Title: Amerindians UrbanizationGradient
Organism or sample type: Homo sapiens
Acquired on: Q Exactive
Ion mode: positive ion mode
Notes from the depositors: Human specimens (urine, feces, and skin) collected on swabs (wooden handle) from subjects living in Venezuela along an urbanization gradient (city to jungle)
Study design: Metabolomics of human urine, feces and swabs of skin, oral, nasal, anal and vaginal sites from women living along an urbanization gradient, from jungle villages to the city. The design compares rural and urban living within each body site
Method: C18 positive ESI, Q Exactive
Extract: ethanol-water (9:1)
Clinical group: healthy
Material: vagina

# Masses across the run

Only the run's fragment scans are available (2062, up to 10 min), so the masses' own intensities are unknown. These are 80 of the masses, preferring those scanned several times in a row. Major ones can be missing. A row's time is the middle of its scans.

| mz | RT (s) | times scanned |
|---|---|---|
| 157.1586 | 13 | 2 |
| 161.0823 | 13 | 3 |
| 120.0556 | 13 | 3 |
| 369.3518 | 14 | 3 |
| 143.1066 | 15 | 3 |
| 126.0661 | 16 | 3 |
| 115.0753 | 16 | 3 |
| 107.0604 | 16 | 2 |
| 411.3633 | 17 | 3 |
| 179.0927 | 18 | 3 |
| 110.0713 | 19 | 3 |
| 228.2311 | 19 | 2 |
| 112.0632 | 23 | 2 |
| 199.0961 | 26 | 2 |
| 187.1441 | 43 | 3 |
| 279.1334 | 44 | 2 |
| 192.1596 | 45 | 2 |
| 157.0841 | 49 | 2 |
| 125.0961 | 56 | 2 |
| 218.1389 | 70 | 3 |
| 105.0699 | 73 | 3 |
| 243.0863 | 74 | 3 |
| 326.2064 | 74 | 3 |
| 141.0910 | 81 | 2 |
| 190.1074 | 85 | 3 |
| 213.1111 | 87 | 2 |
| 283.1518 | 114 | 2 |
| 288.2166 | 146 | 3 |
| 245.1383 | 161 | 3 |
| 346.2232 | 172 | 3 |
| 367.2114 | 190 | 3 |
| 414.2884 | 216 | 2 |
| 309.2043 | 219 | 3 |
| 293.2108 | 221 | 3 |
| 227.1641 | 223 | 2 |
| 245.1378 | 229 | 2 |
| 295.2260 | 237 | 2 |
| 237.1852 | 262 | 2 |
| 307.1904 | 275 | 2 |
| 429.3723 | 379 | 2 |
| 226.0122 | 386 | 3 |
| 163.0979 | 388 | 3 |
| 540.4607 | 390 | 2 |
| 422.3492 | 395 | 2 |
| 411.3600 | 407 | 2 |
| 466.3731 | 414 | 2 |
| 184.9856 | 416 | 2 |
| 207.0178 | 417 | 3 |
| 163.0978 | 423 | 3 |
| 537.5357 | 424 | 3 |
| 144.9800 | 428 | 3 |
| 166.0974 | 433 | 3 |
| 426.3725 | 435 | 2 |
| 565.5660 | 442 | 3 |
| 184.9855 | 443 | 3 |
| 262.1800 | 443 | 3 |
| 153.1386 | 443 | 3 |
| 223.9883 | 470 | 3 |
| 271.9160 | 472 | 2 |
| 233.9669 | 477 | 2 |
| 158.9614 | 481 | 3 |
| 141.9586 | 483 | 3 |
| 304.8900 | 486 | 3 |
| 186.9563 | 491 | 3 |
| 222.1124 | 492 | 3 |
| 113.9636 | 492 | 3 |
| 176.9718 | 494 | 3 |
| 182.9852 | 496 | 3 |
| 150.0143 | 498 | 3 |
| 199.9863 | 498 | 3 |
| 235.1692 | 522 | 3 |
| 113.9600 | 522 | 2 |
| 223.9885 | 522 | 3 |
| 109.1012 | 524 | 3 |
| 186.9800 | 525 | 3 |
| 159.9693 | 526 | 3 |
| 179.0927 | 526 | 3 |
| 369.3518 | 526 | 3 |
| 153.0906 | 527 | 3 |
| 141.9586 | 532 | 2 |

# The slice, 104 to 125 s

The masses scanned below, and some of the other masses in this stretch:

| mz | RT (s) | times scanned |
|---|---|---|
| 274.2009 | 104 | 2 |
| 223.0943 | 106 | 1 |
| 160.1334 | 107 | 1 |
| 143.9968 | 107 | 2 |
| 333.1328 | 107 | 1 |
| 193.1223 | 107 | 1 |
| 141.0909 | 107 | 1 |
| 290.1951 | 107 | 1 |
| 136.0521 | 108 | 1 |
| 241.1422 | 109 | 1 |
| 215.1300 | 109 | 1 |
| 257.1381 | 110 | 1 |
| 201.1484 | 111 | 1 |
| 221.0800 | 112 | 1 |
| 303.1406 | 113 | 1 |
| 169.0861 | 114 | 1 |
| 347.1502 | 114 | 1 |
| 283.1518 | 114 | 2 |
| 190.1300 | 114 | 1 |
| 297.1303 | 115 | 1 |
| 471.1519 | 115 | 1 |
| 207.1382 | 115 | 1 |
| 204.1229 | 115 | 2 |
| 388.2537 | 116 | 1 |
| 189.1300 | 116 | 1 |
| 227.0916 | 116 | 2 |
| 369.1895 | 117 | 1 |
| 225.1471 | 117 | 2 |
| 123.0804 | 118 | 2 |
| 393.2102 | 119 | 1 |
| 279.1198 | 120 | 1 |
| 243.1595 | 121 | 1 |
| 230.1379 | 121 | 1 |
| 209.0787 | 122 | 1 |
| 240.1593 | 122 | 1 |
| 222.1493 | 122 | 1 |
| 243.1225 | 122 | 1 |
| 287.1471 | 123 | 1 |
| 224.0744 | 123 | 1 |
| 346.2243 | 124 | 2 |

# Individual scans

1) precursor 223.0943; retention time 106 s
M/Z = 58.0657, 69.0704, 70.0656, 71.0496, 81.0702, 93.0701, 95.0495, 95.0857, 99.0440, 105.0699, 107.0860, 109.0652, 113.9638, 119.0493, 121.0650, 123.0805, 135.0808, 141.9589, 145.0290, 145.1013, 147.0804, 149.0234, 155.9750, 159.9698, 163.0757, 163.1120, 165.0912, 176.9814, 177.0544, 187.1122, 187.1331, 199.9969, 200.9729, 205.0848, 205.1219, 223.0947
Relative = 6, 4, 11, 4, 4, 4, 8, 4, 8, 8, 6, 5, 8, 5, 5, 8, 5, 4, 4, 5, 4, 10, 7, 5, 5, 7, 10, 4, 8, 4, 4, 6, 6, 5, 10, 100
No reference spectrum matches. No formula scored well. Mass differences fit H2O to 205.0848. Low-mass fragments fit 109.0652 C7H9O+, 107.0860 C8H11+, 95.0857 C7H11+, 95.0495 C6H7O+, 93.0701 C7H9+, 81.0702 C6H9+, 71.0496 C4H7O+, 70.0656 C4H8N+, 69.0704 C5H9+, 58.0657 C3H8N+. Possible markers: 70.0656 (proline immonium).

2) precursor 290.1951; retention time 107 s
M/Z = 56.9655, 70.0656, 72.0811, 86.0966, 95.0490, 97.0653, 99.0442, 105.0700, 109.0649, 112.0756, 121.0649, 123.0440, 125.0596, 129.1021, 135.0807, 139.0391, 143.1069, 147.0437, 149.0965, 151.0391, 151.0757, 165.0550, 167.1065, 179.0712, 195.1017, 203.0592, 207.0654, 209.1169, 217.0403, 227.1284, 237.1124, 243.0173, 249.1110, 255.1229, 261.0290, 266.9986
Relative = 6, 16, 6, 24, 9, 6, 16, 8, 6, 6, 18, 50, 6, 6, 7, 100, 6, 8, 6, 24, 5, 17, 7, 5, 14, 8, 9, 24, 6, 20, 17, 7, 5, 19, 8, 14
Tentative composition C14H28NO5+. A better scan would help confirm this.
Assigned peaks: 70.0656 C4H8N+; 72.0811 C4H10N+; 86.0966 C5H12N+; 95.0490 C6H7O+; 97.0653 C6H9O+; 99.0442 C5H7O2+; 105.0700 C8H9+; 109.0649 C7H9O+; 112.0756 C6H10NO+; 121.0649 C8H9O+; 123.0440 C7H7O2+; 125.0596 C7H9O2+; 135.0807 C9H11O+; 139.0391 C7H7O3+; 143.1069 C8H15O2+; 147.0437 C9H7O2+; 149.0965 C10H13O+; 151.0391 C8H7O3+; 151.0757 C9H11O2+; 195.1017 C11H15O3+; 209.1169 C12H17O3+; 227.1284 C12H19O4+

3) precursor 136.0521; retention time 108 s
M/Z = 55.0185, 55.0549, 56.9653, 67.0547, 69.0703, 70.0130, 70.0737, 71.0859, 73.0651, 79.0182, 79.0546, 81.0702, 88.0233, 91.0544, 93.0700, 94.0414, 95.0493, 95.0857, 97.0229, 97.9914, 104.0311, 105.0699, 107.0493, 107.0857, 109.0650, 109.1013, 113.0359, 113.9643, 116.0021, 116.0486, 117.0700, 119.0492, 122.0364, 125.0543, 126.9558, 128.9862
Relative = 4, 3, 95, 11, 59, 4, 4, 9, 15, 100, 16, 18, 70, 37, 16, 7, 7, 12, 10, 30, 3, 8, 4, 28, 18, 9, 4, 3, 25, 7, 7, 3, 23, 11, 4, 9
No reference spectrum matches. No formula scored well. Low-mass fragments fit 91.0544 C7H7+, 79.0546 C6H7+, 79.0182 C5H3O+, 73.0651 C4H9O+, 71.0859 C5H11+, 69.0703 C5H9+, 67.0547 C5H7+. Possible markers: 91.0544 (benzyl or tropylium).

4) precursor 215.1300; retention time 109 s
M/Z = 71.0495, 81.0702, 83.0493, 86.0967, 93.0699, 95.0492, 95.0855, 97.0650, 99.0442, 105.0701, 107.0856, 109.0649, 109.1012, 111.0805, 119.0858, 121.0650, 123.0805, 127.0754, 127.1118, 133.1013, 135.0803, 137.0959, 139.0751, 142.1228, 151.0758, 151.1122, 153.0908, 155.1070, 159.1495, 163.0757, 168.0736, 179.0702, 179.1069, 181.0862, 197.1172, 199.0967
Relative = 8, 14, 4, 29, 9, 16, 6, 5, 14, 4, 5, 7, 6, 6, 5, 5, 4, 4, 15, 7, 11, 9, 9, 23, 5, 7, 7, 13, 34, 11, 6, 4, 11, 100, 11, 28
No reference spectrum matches. No formula scored well. Low-mass fragments fit 155.1070 C9H15O2+, 151.1122 C10H15O+, 109.1012 C8H13+, 107.0856 C8H11+, 95.0855 C7H11+, 93.0699 C7H9+, 86.0967 C5H12N+, 81.0702 C6H9+, 71.0495 C4H7O+. Possible markers: 86.0967 (leucine or isoleucine immonium).

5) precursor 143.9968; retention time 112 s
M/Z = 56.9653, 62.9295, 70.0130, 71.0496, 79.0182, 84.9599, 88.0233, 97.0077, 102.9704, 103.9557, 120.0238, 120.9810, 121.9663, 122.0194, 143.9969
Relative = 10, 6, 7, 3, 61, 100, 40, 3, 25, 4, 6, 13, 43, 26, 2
Reads as inorganic or metal-containing ion. A better scan would help confirm this.

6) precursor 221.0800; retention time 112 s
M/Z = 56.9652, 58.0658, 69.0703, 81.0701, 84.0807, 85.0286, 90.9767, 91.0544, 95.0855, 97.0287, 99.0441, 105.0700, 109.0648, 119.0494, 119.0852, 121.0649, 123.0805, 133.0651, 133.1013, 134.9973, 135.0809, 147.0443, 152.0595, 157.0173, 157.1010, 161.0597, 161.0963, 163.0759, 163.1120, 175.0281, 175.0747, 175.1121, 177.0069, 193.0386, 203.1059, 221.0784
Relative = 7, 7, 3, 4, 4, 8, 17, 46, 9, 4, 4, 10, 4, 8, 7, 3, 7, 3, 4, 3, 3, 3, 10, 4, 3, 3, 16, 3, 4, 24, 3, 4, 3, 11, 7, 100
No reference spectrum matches. No formula scored well. Low-mass fragments fit 135.0809 C9H11O+, 133.1013 C10H13+, 119.0852 C9H11+, 105.0700 C8H9+, 97.0287 C5H5O2+, 95.0855 C7H11+, 91.0544 C7H7+, 85.0286 C4H5O2+, 84.0807 C5H10N+, 81.0701 C6H9+, 69.0703 C5H9+, 58.0658 C3H8N+. Possible markers: 91.0544 (benzyl or tropylium).

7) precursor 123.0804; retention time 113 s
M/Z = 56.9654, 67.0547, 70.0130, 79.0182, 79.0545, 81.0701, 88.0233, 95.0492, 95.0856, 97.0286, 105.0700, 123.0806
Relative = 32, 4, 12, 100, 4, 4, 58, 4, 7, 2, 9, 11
C8H11O+; most likely C8H10O as [M+H]+. No structure assigned.

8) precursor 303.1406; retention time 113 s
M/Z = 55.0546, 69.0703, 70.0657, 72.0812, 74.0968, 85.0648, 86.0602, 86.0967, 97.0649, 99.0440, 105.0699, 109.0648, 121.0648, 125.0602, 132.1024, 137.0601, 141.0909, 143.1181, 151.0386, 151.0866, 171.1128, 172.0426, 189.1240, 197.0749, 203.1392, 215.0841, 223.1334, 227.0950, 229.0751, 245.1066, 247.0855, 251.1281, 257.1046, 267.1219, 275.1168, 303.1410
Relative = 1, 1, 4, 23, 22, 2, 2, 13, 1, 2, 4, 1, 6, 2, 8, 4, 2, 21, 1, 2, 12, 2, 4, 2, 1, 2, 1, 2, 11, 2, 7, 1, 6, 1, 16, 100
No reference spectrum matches. No formula scored well. Low-mass fragments fit 125.0602 C7H9O2+, 105.0699 C8H9+, 86.0967 C5H12N+, 86.0602 C4H8NO+, 74.0968 C4H12N+, 72.0812 C4H10N+, 70.0657 C4H8N+, 69.0703 C5H9+, 55.0546 C4H7+. Possible markers: 86.0967 (leucine or isoleucine immonium), 70.0657 (proline immonium).

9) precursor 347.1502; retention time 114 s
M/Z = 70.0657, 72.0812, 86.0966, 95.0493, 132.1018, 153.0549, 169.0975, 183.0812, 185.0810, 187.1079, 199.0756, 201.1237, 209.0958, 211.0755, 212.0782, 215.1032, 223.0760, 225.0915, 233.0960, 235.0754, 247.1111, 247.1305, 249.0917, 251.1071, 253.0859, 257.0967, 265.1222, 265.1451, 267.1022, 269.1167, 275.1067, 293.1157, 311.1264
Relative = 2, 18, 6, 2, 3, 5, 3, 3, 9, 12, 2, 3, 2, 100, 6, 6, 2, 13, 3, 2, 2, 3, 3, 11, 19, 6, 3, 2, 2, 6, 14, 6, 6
C19H23O6+; most likely C19H22O6 as [M+H]+. No structure assigned.
Assigned peaks: 153.0549 C8H9O3+; 185.0810 C9H13O4+; 211.0755 C14H11O2+; 225.0915 C15H13O2+; 251.1071 C17H15O2+; 253.0859 C16H13O3+; 257.0967 C19H13O+; 269.1167 C17H17O3+ loss of C2H6O3; 275.1067 C19H15O2+; 311.1264 C19H19O4+ loss of 2 H2O
Chance of each structure for C19H22O6 [M+H]+: Oc1ccc2cc1-c1cc(ccc1O)CC(O)C(O)CC(O)C(O)C2, p=0.20; Oc1ccc2cc1-c1cc(ccc1O)CC(O)C(O)C(O)CC(O)C2, p=0.04; none of these, p=0.76

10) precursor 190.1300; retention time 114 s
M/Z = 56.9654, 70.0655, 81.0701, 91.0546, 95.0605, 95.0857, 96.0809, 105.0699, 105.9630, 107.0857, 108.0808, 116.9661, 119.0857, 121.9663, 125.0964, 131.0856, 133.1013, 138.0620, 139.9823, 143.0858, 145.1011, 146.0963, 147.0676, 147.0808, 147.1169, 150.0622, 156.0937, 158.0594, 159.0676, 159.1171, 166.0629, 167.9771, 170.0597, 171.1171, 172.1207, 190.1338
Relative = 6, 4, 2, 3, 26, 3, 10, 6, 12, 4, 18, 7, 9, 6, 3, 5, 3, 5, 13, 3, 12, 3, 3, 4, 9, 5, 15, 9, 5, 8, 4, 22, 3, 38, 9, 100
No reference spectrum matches. No formula scored well. Low-mass fragments fit 108.0808 C7H10N+, 107.0857 C8H11+, 96.0809 C6H10N+, 95.0857 C7H11+, 95.0605 C5H7N2+, 70.0655 C4H8N+.

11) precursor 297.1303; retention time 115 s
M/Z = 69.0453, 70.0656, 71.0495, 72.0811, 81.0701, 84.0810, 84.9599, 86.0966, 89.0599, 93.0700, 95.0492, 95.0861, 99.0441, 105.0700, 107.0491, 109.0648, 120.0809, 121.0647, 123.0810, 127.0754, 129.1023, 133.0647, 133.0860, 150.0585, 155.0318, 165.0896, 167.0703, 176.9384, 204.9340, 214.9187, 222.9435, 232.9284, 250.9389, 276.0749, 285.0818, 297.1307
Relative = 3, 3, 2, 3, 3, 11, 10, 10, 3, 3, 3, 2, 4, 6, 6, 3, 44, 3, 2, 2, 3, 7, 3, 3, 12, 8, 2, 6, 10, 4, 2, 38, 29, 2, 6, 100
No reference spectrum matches. No formula scored well. Low-mass fragments fit 123.0810 C8H11O+, 105.0700 C8H9+, 95.0861 C7H11+, 93.0700 C7H9+, 89.0599 C4H9O2+, 86.0966 C5H12N+, 84.0810 C5H10N+, 81.0701 C6H9+, 72.0811 C4H10N+, 71.0495 C4H7O+, 70.0656 C4H8N+, 69.0453 C3H5N2+. Possible markers: 86.0966 (leucine or isoleucine immonium), 84.0810 (lysine or pipecolate immonium).

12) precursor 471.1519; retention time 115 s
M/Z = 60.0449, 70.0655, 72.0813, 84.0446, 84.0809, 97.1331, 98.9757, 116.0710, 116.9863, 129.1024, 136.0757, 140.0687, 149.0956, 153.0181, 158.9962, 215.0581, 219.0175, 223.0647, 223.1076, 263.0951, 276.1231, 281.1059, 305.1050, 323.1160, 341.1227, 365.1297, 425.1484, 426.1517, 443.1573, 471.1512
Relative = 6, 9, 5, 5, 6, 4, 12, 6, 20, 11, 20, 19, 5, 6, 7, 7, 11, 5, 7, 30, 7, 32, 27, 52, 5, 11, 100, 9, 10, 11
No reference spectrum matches. No formula scored well. Mass differences fit CH2O2 to 425.1484. Low-mass fragments fit 116.0710 C5H10NO2+, 84.0809 C5H10N+, 84.0446 C4H6NO+, 70.0655 C4H8N+, 60.0449 C2H6NO+.

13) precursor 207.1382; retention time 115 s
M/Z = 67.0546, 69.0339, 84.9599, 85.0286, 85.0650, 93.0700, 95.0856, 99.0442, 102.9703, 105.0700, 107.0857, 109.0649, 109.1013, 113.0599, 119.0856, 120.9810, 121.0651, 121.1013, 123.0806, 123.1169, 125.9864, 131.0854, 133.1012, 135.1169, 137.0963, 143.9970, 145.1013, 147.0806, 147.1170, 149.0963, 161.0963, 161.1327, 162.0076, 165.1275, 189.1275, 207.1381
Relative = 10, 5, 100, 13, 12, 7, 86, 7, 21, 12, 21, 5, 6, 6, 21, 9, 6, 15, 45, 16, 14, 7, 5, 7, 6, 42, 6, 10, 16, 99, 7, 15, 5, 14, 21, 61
Composition C13H19O2+; not identified further.
Assigned peaks: 67.0546 C5H7+; 69.0339 C4H5O+; 85.0286 C4H5O2+; 85.0650 C5H9O+; 93.0700 C7H9+; 95.0856 C7H11+; 99.0442 C5H7O2+; 105.0700 C8H9+; 107.0857 C8H11+; 109.0649 C7H9O+ loss of C6H10O; 109.1013 C8H13+ loss of C5H6O2; 113.0599 C6H9O2+ loss of C7H10; 119.0856 C9H11+ loss of C4H8O2; 121.0651 C8H9O+ loss of C5H10O; 123.0806 C8H11O+ loss of C5H8O; 123.1169 C9H15+ loss of C4H4O2; 131.0854 C10H11+ loss of C3H8O2; 133.1012 C10H13+ loss of C3H6O2; 135.1169 C10H15+ loss of C3H4O2; 137.0963 C9H13O+ loss of C4H6O; 145.1013 C11H13+ loss of C2H6O2; 147.0806 C10H11O+ loss of C3H8O; 147.1170 C11H15+ loss of C2H4O2; 149.0963 C10H13O+ loss of C3H6O; 161.0963 C11H13O+ loss of C2H6O; 161.1327 C12H17+ loss of CH2O2; 165.1275 C11H17O+ loss of C2H2O; 189.1275 C13H17O+ loss of H2O; 207.1381 precursor

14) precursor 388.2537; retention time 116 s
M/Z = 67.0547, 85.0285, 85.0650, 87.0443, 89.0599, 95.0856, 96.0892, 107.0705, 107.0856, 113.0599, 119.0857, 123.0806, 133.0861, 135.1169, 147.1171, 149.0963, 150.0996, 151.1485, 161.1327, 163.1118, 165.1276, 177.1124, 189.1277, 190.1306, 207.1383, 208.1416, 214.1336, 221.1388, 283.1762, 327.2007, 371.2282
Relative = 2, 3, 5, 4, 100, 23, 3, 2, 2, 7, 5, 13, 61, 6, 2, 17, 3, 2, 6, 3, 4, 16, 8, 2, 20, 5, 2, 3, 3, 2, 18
[M+NH4]+ of C16H34O9; best candidate, uncertain: Octaethylene glycol, OCCOCCOCCOCCOCCOCCOCCOCCO.
Assigned peaks: 85.0650 C5H9O+; 87.0443 C4H7O2+; 89.0599 C4H9O2+; 95.0856 C7H11+; 113.0599 C6H9O2+; 119.0857 C9H11+; 123.0806 C8H11O+; 133.0861 C6H13O3+; 135.1169 C10H15+; 149.0963 C10H13O+; 161.1327 C12H17+; 177.1124 C8H17O4+; 189.1277 C13H17O+; 207.1383 C13H19O2+; 371.2282 C16H35O9+ loss of NH3
Chance of each structure for C16H34O9 [M+NH4]+: Octaethylene glycol, OCCOCCOCCOCCOCCOCCOCCOCCO, p=0.67; none of these, p=0.33

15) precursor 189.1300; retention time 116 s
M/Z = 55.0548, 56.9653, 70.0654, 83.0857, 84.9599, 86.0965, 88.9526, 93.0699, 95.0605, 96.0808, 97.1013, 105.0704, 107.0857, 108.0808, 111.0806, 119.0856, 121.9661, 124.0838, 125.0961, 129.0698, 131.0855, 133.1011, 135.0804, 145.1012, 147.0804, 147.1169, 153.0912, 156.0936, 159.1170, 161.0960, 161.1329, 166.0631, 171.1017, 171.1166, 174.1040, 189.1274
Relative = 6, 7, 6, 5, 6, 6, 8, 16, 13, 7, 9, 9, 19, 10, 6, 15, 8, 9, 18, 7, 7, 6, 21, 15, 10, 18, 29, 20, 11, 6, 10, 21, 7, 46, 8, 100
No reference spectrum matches. No formula scored well. Low-mass fragments fit 97.1013 C7H13+, 83.0857 C6H11+, 55.0548 C4H7+.

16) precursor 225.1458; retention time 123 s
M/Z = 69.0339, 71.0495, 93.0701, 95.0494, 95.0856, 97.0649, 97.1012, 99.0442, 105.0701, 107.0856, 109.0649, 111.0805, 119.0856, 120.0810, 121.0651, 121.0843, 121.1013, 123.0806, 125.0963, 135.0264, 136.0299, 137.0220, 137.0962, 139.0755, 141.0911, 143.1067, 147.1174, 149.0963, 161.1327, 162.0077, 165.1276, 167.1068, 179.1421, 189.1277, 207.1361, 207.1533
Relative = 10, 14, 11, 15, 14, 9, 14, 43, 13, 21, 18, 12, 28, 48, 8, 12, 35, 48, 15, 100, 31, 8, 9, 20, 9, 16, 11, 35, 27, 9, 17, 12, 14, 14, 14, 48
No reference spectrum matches. No formula scored well. Mass differences fit H2O to 207.1361. Low-mass fragments fit 97.1012 C7H13+, 71.0495 C4H7O+.

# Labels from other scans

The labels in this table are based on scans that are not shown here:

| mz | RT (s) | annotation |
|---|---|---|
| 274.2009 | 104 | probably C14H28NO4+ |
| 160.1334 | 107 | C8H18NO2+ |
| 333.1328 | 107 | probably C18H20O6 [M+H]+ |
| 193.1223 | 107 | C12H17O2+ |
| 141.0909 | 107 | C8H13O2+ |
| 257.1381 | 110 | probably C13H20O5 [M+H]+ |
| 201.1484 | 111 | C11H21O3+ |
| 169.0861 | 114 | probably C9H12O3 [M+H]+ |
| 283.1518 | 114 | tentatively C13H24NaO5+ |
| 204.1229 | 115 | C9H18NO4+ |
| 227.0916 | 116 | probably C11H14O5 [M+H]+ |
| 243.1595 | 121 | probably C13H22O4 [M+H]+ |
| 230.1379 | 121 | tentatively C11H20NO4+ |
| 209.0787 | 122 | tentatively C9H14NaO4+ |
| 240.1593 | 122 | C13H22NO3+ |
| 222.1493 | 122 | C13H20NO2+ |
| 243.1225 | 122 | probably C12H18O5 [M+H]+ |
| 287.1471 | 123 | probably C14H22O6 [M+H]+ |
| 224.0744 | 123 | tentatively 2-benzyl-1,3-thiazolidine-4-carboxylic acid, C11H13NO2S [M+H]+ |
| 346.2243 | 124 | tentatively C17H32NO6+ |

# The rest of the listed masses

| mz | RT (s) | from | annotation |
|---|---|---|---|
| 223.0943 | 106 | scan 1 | unknown |
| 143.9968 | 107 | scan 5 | probably an inorganic or metal-containing ion |
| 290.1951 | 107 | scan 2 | tentatively C14H28NO5+ |
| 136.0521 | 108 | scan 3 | unknown |
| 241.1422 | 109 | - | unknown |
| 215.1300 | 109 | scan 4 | unknown |
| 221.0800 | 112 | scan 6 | unknown |
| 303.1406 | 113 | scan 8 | unknown |
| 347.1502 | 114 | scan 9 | probably C19H22O6 [M+H]+ |
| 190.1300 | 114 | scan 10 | unknown |
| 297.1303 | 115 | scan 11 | unknown |
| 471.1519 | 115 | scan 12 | unknown |
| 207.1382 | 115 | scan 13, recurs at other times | C13H19O2+ (perhaps background, or a peak's tail) |
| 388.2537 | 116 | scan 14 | tentatively Octaethylene glycol, C16H34O9 [M+NH4]+, usually a lab contaminant |
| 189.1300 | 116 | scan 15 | unknown |
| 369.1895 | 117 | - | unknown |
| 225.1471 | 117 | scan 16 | unknown |
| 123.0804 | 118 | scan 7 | probably C8H10O [M+H]+ |
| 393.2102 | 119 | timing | probably [M+Na]+ of the molecule that gives 388.2537 (tentatively Octaethylene glycol), usually a lab contaminant |
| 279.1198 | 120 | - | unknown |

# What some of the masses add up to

- At 116 s, 2 masses probably come from one molecule, tentatively Octaethylene glycol (C16H34O9), usually a lab contaminant: 388.2537 [M+NH4]+ and 393.2102 [M+Na]+.